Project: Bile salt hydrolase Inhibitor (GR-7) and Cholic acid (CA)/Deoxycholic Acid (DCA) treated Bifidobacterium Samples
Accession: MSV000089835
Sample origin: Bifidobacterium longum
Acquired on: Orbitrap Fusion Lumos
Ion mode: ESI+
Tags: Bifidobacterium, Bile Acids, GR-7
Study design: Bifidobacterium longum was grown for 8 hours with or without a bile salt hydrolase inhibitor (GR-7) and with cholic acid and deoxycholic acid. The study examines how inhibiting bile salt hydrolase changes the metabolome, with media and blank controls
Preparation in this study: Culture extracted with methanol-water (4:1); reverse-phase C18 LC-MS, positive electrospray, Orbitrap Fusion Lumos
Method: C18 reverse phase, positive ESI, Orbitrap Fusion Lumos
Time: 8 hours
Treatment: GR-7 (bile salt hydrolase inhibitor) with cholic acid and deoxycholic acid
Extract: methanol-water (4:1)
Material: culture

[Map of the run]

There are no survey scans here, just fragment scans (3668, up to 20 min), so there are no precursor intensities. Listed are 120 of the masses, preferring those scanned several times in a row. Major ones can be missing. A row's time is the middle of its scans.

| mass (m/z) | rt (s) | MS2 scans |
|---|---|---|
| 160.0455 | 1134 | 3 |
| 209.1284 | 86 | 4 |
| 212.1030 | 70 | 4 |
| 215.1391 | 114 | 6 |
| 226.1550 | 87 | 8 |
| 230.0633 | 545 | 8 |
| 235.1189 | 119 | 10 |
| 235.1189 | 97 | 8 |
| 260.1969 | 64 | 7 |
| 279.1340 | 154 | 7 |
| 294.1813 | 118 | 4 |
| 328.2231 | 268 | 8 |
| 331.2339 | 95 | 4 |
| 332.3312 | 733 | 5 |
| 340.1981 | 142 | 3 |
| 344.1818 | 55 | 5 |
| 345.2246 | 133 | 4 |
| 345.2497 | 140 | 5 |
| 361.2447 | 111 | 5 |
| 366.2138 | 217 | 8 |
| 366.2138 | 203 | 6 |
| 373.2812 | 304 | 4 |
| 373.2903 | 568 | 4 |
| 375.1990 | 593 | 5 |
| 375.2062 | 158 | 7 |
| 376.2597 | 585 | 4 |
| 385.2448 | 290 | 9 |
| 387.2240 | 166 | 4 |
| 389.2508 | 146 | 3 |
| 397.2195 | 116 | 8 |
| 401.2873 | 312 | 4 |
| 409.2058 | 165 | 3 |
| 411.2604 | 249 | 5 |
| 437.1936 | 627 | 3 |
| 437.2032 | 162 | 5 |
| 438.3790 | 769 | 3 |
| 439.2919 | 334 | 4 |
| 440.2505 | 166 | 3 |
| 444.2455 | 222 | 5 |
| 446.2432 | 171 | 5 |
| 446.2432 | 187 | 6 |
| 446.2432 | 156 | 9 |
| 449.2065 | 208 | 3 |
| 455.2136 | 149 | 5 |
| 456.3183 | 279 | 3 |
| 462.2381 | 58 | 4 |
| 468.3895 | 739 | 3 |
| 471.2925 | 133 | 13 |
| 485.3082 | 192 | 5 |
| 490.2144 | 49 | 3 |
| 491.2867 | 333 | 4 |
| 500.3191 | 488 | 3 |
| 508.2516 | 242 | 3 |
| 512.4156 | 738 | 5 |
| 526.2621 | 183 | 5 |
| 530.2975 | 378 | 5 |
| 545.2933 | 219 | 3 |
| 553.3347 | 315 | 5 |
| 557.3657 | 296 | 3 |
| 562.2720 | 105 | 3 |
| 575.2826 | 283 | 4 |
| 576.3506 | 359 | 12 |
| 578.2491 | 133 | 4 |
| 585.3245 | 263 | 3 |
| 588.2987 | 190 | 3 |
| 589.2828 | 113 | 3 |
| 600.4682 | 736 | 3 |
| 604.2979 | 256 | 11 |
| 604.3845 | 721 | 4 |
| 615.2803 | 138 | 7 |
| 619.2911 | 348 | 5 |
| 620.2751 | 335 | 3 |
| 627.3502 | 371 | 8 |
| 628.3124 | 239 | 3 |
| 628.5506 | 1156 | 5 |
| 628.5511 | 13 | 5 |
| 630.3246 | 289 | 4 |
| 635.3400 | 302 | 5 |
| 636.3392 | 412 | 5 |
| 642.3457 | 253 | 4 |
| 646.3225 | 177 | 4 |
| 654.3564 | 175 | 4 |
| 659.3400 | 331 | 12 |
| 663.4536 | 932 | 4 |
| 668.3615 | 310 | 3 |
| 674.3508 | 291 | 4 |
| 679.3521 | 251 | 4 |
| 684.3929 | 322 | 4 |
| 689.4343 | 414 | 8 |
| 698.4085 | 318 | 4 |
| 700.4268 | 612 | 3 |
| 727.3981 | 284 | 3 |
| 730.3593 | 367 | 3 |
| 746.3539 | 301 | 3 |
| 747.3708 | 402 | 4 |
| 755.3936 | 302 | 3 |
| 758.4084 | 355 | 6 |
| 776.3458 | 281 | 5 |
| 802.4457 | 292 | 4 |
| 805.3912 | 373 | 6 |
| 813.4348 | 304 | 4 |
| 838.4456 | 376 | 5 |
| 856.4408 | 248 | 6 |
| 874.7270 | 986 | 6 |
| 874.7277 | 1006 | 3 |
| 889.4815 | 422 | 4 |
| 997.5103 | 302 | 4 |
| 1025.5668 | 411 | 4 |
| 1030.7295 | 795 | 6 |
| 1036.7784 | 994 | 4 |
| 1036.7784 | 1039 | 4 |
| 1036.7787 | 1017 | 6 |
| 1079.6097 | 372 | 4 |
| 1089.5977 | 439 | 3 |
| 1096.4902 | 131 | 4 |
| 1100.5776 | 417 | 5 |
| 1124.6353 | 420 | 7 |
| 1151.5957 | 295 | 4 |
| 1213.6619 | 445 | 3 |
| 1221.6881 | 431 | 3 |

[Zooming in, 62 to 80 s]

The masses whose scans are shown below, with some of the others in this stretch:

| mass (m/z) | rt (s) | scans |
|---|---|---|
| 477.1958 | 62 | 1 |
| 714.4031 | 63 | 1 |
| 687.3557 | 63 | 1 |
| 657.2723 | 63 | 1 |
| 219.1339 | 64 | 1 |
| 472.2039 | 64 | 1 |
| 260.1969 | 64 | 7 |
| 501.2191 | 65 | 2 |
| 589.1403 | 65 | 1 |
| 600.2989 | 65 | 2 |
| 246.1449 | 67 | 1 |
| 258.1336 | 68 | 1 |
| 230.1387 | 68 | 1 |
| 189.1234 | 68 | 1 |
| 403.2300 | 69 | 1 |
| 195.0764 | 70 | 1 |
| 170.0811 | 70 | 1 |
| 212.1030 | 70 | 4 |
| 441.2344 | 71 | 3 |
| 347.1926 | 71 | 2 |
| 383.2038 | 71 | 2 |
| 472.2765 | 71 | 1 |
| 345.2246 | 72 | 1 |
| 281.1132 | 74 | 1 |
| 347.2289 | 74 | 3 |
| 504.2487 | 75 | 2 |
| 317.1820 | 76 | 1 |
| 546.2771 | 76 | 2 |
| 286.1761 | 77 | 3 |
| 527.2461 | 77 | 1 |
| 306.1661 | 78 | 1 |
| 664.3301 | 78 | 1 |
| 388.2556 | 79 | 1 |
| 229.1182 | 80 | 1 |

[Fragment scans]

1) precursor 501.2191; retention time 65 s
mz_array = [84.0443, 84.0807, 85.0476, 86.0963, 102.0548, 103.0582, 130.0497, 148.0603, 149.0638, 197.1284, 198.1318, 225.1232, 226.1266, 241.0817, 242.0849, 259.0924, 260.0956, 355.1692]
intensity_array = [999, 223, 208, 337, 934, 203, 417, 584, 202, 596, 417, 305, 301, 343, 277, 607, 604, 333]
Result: Peaks explained: 259.0924 C10H15N2O6+, 102.0548 C4H8NO2+, 84.0443 C4H6NO+. Likely formula C21H32N4O10 ([M+H]+, ion C21H33N4O10+). Class: Polypeptides.

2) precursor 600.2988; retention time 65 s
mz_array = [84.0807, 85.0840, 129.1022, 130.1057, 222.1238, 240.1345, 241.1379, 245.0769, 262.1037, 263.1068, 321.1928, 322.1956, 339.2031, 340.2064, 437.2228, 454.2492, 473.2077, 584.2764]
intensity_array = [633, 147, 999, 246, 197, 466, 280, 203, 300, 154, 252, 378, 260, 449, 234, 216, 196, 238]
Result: Likely formula C25H41N7O10 ([M+H]+, ion C25H42N7O10+). A better scan would help confirm this.
Ranked candidates for C25H41N7O10 [M+H]+: CC(C)C(NC(=O)C(CCCCN)NC(=O)C1CCC(=O)N1)C(=O)NC(CC(N)=O)C(=O)NC(CCC(=O)O)C(=O)O (in silico): 0.12 | something else: 0.88

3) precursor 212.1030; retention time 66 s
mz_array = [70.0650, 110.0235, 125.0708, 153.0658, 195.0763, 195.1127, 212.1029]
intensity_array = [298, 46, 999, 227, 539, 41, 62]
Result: Fragment formulas: 195.0763 C9H11N2O3+, 153.0658 C7H9N2O2+, 125.0708 C6H9N2O+, 110.0235 C5H4NO2+, 70.0650 C4H8N+. Likely formula C9H13N3O3 ([M+H]+, ion C9H14N3O3+). Class: Carboxylic acids and derivatives.
Ranked candidates for C9H13N3O3 [M+H]+: NC(=O)CC1NC(=O)C2CCCN2C1=O (in silico): 0.12 | something else: 0.88

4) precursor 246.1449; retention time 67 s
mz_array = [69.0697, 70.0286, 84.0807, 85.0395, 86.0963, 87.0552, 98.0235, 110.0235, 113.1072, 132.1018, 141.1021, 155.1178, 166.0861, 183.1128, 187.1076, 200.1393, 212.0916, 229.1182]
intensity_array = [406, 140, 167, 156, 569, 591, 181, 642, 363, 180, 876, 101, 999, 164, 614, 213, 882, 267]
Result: Assigned product ions: 166.0861 C9H12NO2+, 141.1021 C7H13N2O+. Likely formula C10H19N3O4 ([M+H]+, ion C10H20N3O4+). Class: Carboxylic acids and derivatives.
Ranked candidates for C10H19N3O4 [M+H]+: Asparaginyl-Isoleucine, CCC(C)C(NC(=O)C(N)CC(N)=O)C(=O)O: 0.18 | Asn-Leu, CC(C)CC(NC(=O)C(N)CC(N)=O)C(=O)O: 0.04 | something else: 0.78

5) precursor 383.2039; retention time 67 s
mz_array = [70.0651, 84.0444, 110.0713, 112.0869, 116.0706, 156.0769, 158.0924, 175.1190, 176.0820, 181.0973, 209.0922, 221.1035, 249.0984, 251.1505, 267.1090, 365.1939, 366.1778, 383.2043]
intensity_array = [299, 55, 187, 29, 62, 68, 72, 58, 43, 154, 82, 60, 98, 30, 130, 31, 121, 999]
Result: Assigned product ions: 267.1090 C11H15N4O4+, 181.0973 C9H13N2O2+, 110.0713 C5H8N3+, 70.0651 C4H8N+. Likely formula C16H26N6O5 ([M+H]+, ion C16H27N6O5+). Class: Polypeptides.
Ranked candidates for C16H26N6O5 [M+H]+: PyroGlu-Pro-Arg, NC(N)=NCCCC(NC(=O)C1CCCN1C(=O)C1CCC(=O)N1)C(=O)O: 0.47 | something else: 0.53

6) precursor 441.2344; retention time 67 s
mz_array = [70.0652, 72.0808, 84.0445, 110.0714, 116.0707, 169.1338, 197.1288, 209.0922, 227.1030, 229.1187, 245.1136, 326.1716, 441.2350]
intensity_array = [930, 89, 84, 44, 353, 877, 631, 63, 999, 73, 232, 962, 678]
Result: Fragment formulas: 326.1716 C15H24N3O5+, 227.1030 C10H15N2O4+, 169.1338 C9H17N2O+, 70.0652 C4H8N+. Likely formula C20H32N4O7 ([M+H]+, ion C20H33N4O7+). Class: Polypeptides.
Ranked candidates for C20H32N4O7 [M+H]+: CC(C)C(NC(=O)C1CCCN1)C(=O)NC(CCC(=O)O)C(=O)N1CCCC1C(=O)O (in silico): 0.22 | something else: 0.78

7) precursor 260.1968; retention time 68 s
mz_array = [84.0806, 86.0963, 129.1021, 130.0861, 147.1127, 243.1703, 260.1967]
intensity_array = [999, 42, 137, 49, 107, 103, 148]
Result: Fragments: 243.1703 C12H23N2O3+, 147.1127 C6H15N2O2+, 129.1021 C6H13N2O+, 84.0806 C5H10N+. Neutral formula C12H25N3O3 ([M+H]+); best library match H-Lys-Leu-OH, SMILES CC(C)CC(NC(=O)C(N)CCCCN)C(=O)O. Isomers are not excluded. Class: Carboxylic acids and derivatives.

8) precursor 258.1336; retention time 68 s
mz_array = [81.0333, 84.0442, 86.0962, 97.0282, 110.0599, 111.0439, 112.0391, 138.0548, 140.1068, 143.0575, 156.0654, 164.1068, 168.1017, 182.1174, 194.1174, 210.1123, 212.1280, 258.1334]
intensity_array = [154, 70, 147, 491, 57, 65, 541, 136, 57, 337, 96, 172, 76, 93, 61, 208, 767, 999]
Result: Fragment formulas: 212.1280 C11H18NO3+, 210.1123 C11H16NO3+, 112.0391 C5H6NO2+, 97.0282 C5H5O2+. Composition C12H20NO5+; not identified further. Class: Carboxylic acids and derivatives.

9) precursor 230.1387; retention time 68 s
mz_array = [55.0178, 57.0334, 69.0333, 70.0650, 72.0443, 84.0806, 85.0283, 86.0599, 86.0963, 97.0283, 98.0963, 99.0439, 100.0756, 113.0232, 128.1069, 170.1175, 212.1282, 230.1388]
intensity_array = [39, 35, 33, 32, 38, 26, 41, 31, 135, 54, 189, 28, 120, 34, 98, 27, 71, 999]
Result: Fragments: 98.0963 C6H12N+, 86.0963 C5H12N+. Composition C11H20NO4+; not identified further.

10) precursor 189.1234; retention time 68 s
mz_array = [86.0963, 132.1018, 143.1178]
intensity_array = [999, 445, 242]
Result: Assigned ions: 143.1178 C7H15N2O+, 132.1018 C6H14NO2+, 86.0963 C5H12N+. Composition C8H17N2O3+; not identified further. Class: Carboxylic acids and derivatives. Possibly formed in the source.

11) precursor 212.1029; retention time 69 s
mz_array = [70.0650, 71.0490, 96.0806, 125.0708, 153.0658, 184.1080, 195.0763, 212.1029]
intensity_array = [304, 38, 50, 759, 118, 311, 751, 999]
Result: Assigned product ions: 195.0763 C9H11N2O3+, 125.0708 C6H9N2O+. Likely formula C9H13N3O3 ([M+H]+, ion C9H14N3O3+). Class: Carboxylic acids and derivatives.
Ranked candidates for C9H13N3O3 [M+H]+: NC(=O)CC1NC(=O)C2CCCN2C1=O (in silico): 0.12 | something else: 0.88

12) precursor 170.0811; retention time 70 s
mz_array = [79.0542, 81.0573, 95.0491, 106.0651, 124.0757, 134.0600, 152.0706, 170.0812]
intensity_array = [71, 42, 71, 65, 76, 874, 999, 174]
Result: Fragment formulas: 152.0706 C8H10NO2+, 134.0600 C8H8NO+, 124.0757 C7H10NO+, 79.0542 C6H7+. C8H11NO3, seen as [M+H]+. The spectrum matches pyridoxine, Cc1ncc(CO)c(CO)c1O (MSI level 2). Belongs to Organoheterocyclic compounds > Pyridines and derivatives.

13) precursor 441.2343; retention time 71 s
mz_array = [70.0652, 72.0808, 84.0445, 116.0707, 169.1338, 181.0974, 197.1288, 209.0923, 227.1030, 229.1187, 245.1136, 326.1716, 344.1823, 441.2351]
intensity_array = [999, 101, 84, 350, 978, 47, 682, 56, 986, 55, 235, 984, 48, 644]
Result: Fragments: 227.1030 C10H15N2O4+, 70.0652 C4H8N+. Likely formula C20H32N4O7 ([M+H]+, ion C20H33N4O7+). Class: Polypeptides.
Ranked candidates for C20H32N4O7 [M+H]+: CC(C)C(NC(=O)C1CCCN1)C(=O)NC(CCC(=O)O)C(=O)N1CCCC1C(=O)O (in silico): 0.22 | something else: 0.78

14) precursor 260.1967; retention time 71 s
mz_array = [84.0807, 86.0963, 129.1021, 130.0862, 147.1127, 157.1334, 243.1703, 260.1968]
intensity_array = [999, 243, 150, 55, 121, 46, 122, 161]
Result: Peaks explained: 243.1703 C12H23N2O3+, 147.1127 C6H15N2O2+, 130.0862 C6H12NO2+, 129.1021 C6H13N2O+, 86.0963 C5H12N+, 84.0807 C5H10N+. Level 2: H-Lys-Leu-OH | C12H25N3O3 | [M+H]+ | CC(C)CC(NC(=O)C(N)CCCCN)C(=O)O The isomer Lysyl-Isoleucine (CCC(C)C(NC(=O)C(N)CCCCN)C(=O)O) fits about as well. Compound class: Carboxylic acids and derivatives.

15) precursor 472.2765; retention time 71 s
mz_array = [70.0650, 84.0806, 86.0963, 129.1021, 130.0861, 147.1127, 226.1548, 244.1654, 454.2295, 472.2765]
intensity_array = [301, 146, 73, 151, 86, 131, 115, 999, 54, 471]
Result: Assigned product ions: 244.1654 C11H22N3O3+, 226.1548 C11H20N3O2+, 147.1127 C6H15N2O2+, 129.1021 C6H13N2O+, 84.0806 C5H10N+, 70.0650 C4H8N+. Likely formula C21H37N5O7 ([M+H]+, ion C21H38N5O7+). Class: Polypeptides.

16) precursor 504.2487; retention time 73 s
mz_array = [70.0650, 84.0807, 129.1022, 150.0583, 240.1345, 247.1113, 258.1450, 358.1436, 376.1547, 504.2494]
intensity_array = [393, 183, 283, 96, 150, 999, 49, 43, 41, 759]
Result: Peaks explained: 129.1022 C6H13N2O+, 70.0650 C4H8N+. Likely formula C21H37N5O7S ([M+H]+, ion C21H38N5O7S+). Class: Polypeptides.
Ranked candidates for C21H37N5O7S [M+H]+: CSCCC(NC(=O)C1CCCN1C(=O)C(CCC(=O)O)NC(=O)C(N)CCCCN)C(=O)O (in silico): 0.22 | something else: 0.78

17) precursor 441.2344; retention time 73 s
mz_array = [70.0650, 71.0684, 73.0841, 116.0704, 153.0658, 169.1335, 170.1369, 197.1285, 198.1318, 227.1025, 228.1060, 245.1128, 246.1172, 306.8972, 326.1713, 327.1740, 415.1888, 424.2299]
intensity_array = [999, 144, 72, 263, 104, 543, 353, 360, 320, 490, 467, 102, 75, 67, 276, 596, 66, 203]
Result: Peaks explained: 227.1025 C10H15N2O4+, 169.1335 C9H17N2O+, 70.0650 C4H8N+. Likely formula C20H32N4O7 ([M+H]+, ion C20H33N4O7+).

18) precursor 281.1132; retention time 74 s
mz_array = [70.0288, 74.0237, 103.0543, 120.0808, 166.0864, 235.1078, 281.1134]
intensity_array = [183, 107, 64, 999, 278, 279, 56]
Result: Fragments: 235.1078 C12H15N2O3+, 166.0864 C9H12NO2+, 120.0808 C8H10N+, 70.0288 C3H4NO+. [M+H]+ of C13H16N2O5. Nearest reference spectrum Asp-Phe, NC(CC(=O)O)C(=O)NC(Cc1ccccc1)C(=O)O; the fit is partial, so an isomer is as likely. Compound class: Carboxylic acids and derivatives.

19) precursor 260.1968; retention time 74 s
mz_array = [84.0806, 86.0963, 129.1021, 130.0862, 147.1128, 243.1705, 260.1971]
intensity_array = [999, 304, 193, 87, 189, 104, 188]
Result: Assigned product ions: 129.1021 C6H13N2O+, 86.0963 C5H12N+, 84.0806 C5H10N+. Neutral formula C12H25N3O3 ([M+H]+); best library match H-Lys-Leu-OH, SMILES C(N)CCCC(N)C(=O)NC(CC(C)C)C(=O)O. Could also be Lysyl-Isoleucine (CCC(C)C(NC(=O)C(N)CCCCN)C(=O)O). Belongs to Organic acids and derivatives > Carboxylic acids and derivatives.

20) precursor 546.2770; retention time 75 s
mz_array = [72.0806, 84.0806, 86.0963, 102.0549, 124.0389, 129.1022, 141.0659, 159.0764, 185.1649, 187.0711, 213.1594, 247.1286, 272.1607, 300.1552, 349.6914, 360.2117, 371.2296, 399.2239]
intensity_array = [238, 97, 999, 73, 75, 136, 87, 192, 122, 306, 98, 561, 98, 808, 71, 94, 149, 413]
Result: Likely formula C23H39N5O10 ([M+H]+, ion C23H40N5O10+). Class: Carboxylic acids and derivatives.
Ranked candidates for C23H39N5O10 [M+H]+: CCC(C)C(NC(=O)C(CCC(=O)O)NC(=O)CN)C(=O)NC(C(=O)NC(CCC(=O)O)C(=O)O)C(C)C (in silico): 0.13 | something else: 0.87

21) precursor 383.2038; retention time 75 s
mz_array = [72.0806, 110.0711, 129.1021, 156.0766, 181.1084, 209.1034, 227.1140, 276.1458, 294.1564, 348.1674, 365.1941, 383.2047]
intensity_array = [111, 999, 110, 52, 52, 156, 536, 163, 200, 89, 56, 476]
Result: Assigned ions: 294.1564 C13H20N5O3+, 227.1140 C9H15N4O3+, 110.0711 C5H8N3+. Likely formula C16H26N6O5 ([M+H]+, ion C16H27N6O5+). Class: Polypeptides.
Ranked candidates for C16H26N6O5 [M+H]+: CC(NC(=O)C(Cc1cnc[nH]1)NC(=O)C(NC(=O)CN)C(C)C)C(=O)O (in silico): 0.15 | something else: 0.85

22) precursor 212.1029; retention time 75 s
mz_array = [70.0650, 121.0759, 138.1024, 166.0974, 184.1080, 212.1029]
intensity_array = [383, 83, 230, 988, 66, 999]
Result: Fragment formulas: 166.0974 C8H12N3O+, 70.0650 C4H8N+. Likely formula C9H13N3O3 ([M+H]+, ion C9H14N3O3+). Class: Carboxylic acids and derivatives.

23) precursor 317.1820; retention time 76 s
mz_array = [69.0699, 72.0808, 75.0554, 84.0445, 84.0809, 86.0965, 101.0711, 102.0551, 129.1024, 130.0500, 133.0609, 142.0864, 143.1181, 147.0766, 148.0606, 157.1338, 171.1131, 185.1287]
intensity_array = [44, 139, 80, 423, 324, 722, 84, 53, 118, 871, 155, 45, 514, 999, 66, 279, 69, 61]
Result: Fragments: 147.0766 C5H11N2O3+, 143.1181 C7H15N2O+, 130.0500 C5H8NO3+, 86.0965 C5H12N+, 84.0809 C5H10N+, 84.0445 C4H6NO+. Likely formula C13H24N4O5 ([M+H]+, ion C13H25N4O5+).
Ranked candidates for C13H24N4O5 [M+H]+: Gly-Leu-Gln, CC(C)CC(NC(=O)CN)C(=O)NC(CCC(N)=O)C(=O)O: 0.17 | Gly-Ile-Gln, CCC(C)C(NC(=O)CN)C(=O)NC(CCC(N)=O)C(=O)O: 0.12 | something else: 0.71

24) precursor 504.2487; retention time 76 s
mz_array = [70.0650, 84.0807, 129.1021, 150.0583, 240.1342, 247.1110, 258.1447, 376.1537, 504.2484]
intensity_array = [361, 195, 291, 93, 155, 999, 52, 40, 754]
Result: Assigned ions: 129.1021 C6H13N2O+, 84.0807 C5H10N+, 70.0650 C4H8N+. Likely formula C21H37N5O7S ([M+H]+, ion C21H38N5O7S+). Class: Polypeptides.
Ranked candidates for C21H37N5O7S [M+H]+: CSCCC(NC(=O)C1CCCN1C(=O)C(CCC(=O)O)NC(=O)C(N)CCCCN)C(=O)O (in silico): 0.22 | something else: 0.78

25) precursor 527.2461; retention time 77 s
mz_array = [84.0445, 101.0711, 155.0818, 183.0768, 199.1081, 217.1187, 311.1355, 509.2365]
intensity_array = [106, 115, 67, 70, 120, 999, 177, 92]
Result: Fragments: 311.1355 C13H19N4O5+, 199.1081 C9H15N2O3+. Likely formula C22H34N6O9 ([M+H]+, ion C22H35N6O9+). Class: Polypeptides.
Ranked candidates for C22H34N6O9 [M+H]+: CC(NC(=O)C1CCC(=O)N1)C(=O)NC(CCC(N)=O)C(=O)N1CCCC1C(=O)NC(C(=O)O)C(C)O (in silico): 0.18 | something else: 0.82

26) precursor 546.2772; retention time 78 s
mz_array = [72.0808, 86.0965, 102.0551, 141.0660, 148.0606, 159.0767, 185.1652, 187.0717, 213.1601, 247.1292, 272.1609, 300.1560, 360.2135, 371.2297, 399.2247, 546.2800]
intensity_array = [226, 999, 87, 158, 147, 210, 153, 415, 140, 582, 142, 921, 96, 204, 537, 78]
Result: Assigned product ions: 300.1560 C13H22N3O5+, 86.0965 C5H12N+. Likely formula C23H39N5O10 ([M+H]+, ion C23H40N5O10+). Class: Carboxylic acids and derivatives.
Ranked candidates for C23H39N5O10 [M+H]+: CCC(C)C(NC(=O)C(CCC(=O)O)NC(=O)CN)C(=O)NC(C(=O)NC(CCC(=O)O)C(=O)O)C(C)C (in silico): 0.13 | something else: 0.87

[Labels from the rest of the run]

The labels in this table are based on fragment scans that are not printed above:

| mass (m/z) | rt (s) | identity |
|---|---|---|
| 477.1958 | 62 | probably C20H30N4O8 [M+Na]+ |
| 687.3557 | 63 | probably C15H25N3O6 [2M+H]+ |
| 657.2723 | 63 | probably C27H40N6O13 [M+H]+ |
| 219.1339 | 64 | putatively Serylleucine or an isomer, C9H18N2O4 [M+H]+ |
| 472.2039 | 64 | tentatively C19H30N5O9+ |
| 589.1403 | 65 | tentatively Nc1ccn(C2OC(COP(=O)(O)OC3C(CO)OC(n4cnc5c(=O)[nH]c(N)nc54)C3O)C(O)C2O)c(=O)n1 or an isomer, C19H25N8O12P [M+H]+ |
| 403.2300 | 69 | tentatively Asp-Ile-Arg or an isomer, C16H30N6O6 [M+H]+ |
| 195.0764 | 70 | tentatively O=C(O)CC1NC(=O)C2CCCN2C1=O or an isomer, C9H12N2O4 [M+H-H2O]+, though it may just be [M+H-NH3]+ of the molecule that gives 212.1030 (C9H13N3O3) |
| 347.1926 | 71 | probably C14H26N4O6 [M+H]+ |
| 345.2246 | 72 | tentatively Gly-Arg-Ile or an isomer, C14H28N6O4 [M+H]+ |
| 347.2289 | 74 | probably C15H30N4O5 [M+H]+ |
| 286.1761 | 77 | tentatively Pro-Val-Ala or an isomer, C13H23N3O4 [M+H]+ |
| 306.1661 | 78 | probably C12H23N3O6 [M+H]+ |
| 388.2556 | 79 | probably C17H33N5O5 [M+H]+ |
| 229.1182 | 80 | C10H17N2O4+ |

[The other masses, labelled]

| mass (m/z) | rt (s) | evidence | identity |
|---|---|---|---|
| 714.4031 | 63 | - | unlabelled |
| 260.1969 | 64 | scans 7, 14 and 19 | putatively H-Lys-Leu-OH or an isomer, C12H25N3O3 [M+H]+ |
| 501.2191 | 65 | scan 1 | probably C21H32N4O10 [M+H]+ |
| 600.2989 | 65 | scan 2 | probably C25H41N7O10 [M+H]+ |
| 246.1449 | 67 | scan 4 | probably C10H19N3O4 [M+H]+ |
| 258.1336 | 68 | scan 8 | C12H20NO5+ |
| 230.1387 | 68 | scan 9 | C11H20NO4+ |
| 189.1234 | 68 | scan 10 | C8H17N2O3+ |
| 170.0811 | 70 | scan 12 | putatively pyridoxine, C8H11NO3 [M+H]+ |
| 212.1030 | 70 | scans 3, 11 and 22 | probably C9H13N3O3 [M+H]+ |
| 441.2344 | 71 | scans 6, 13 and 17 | probably C20H32N4O7 [M+H]+ |
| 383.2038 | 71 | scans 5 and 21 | probably C16H26N6O5 [M+H]+ |
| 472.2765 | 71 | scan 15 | probably C21H37N5O7 [M+H]+ |
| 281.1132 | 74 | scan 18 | tentatively Asp-Phe or an isomer, C13H16N2O5 [M+H]+ |
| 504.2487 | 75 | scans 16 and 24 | probably C21H37N5O7S [M+H]+ |
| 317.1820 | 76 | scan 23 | probably C13H24N4O5 [M+H]+ |
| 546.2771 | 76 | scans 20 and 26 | probably C23H39N5O10 [M+H]+ |
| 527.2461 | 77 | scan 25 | probably C22H34N6O9 [M+H]+ |
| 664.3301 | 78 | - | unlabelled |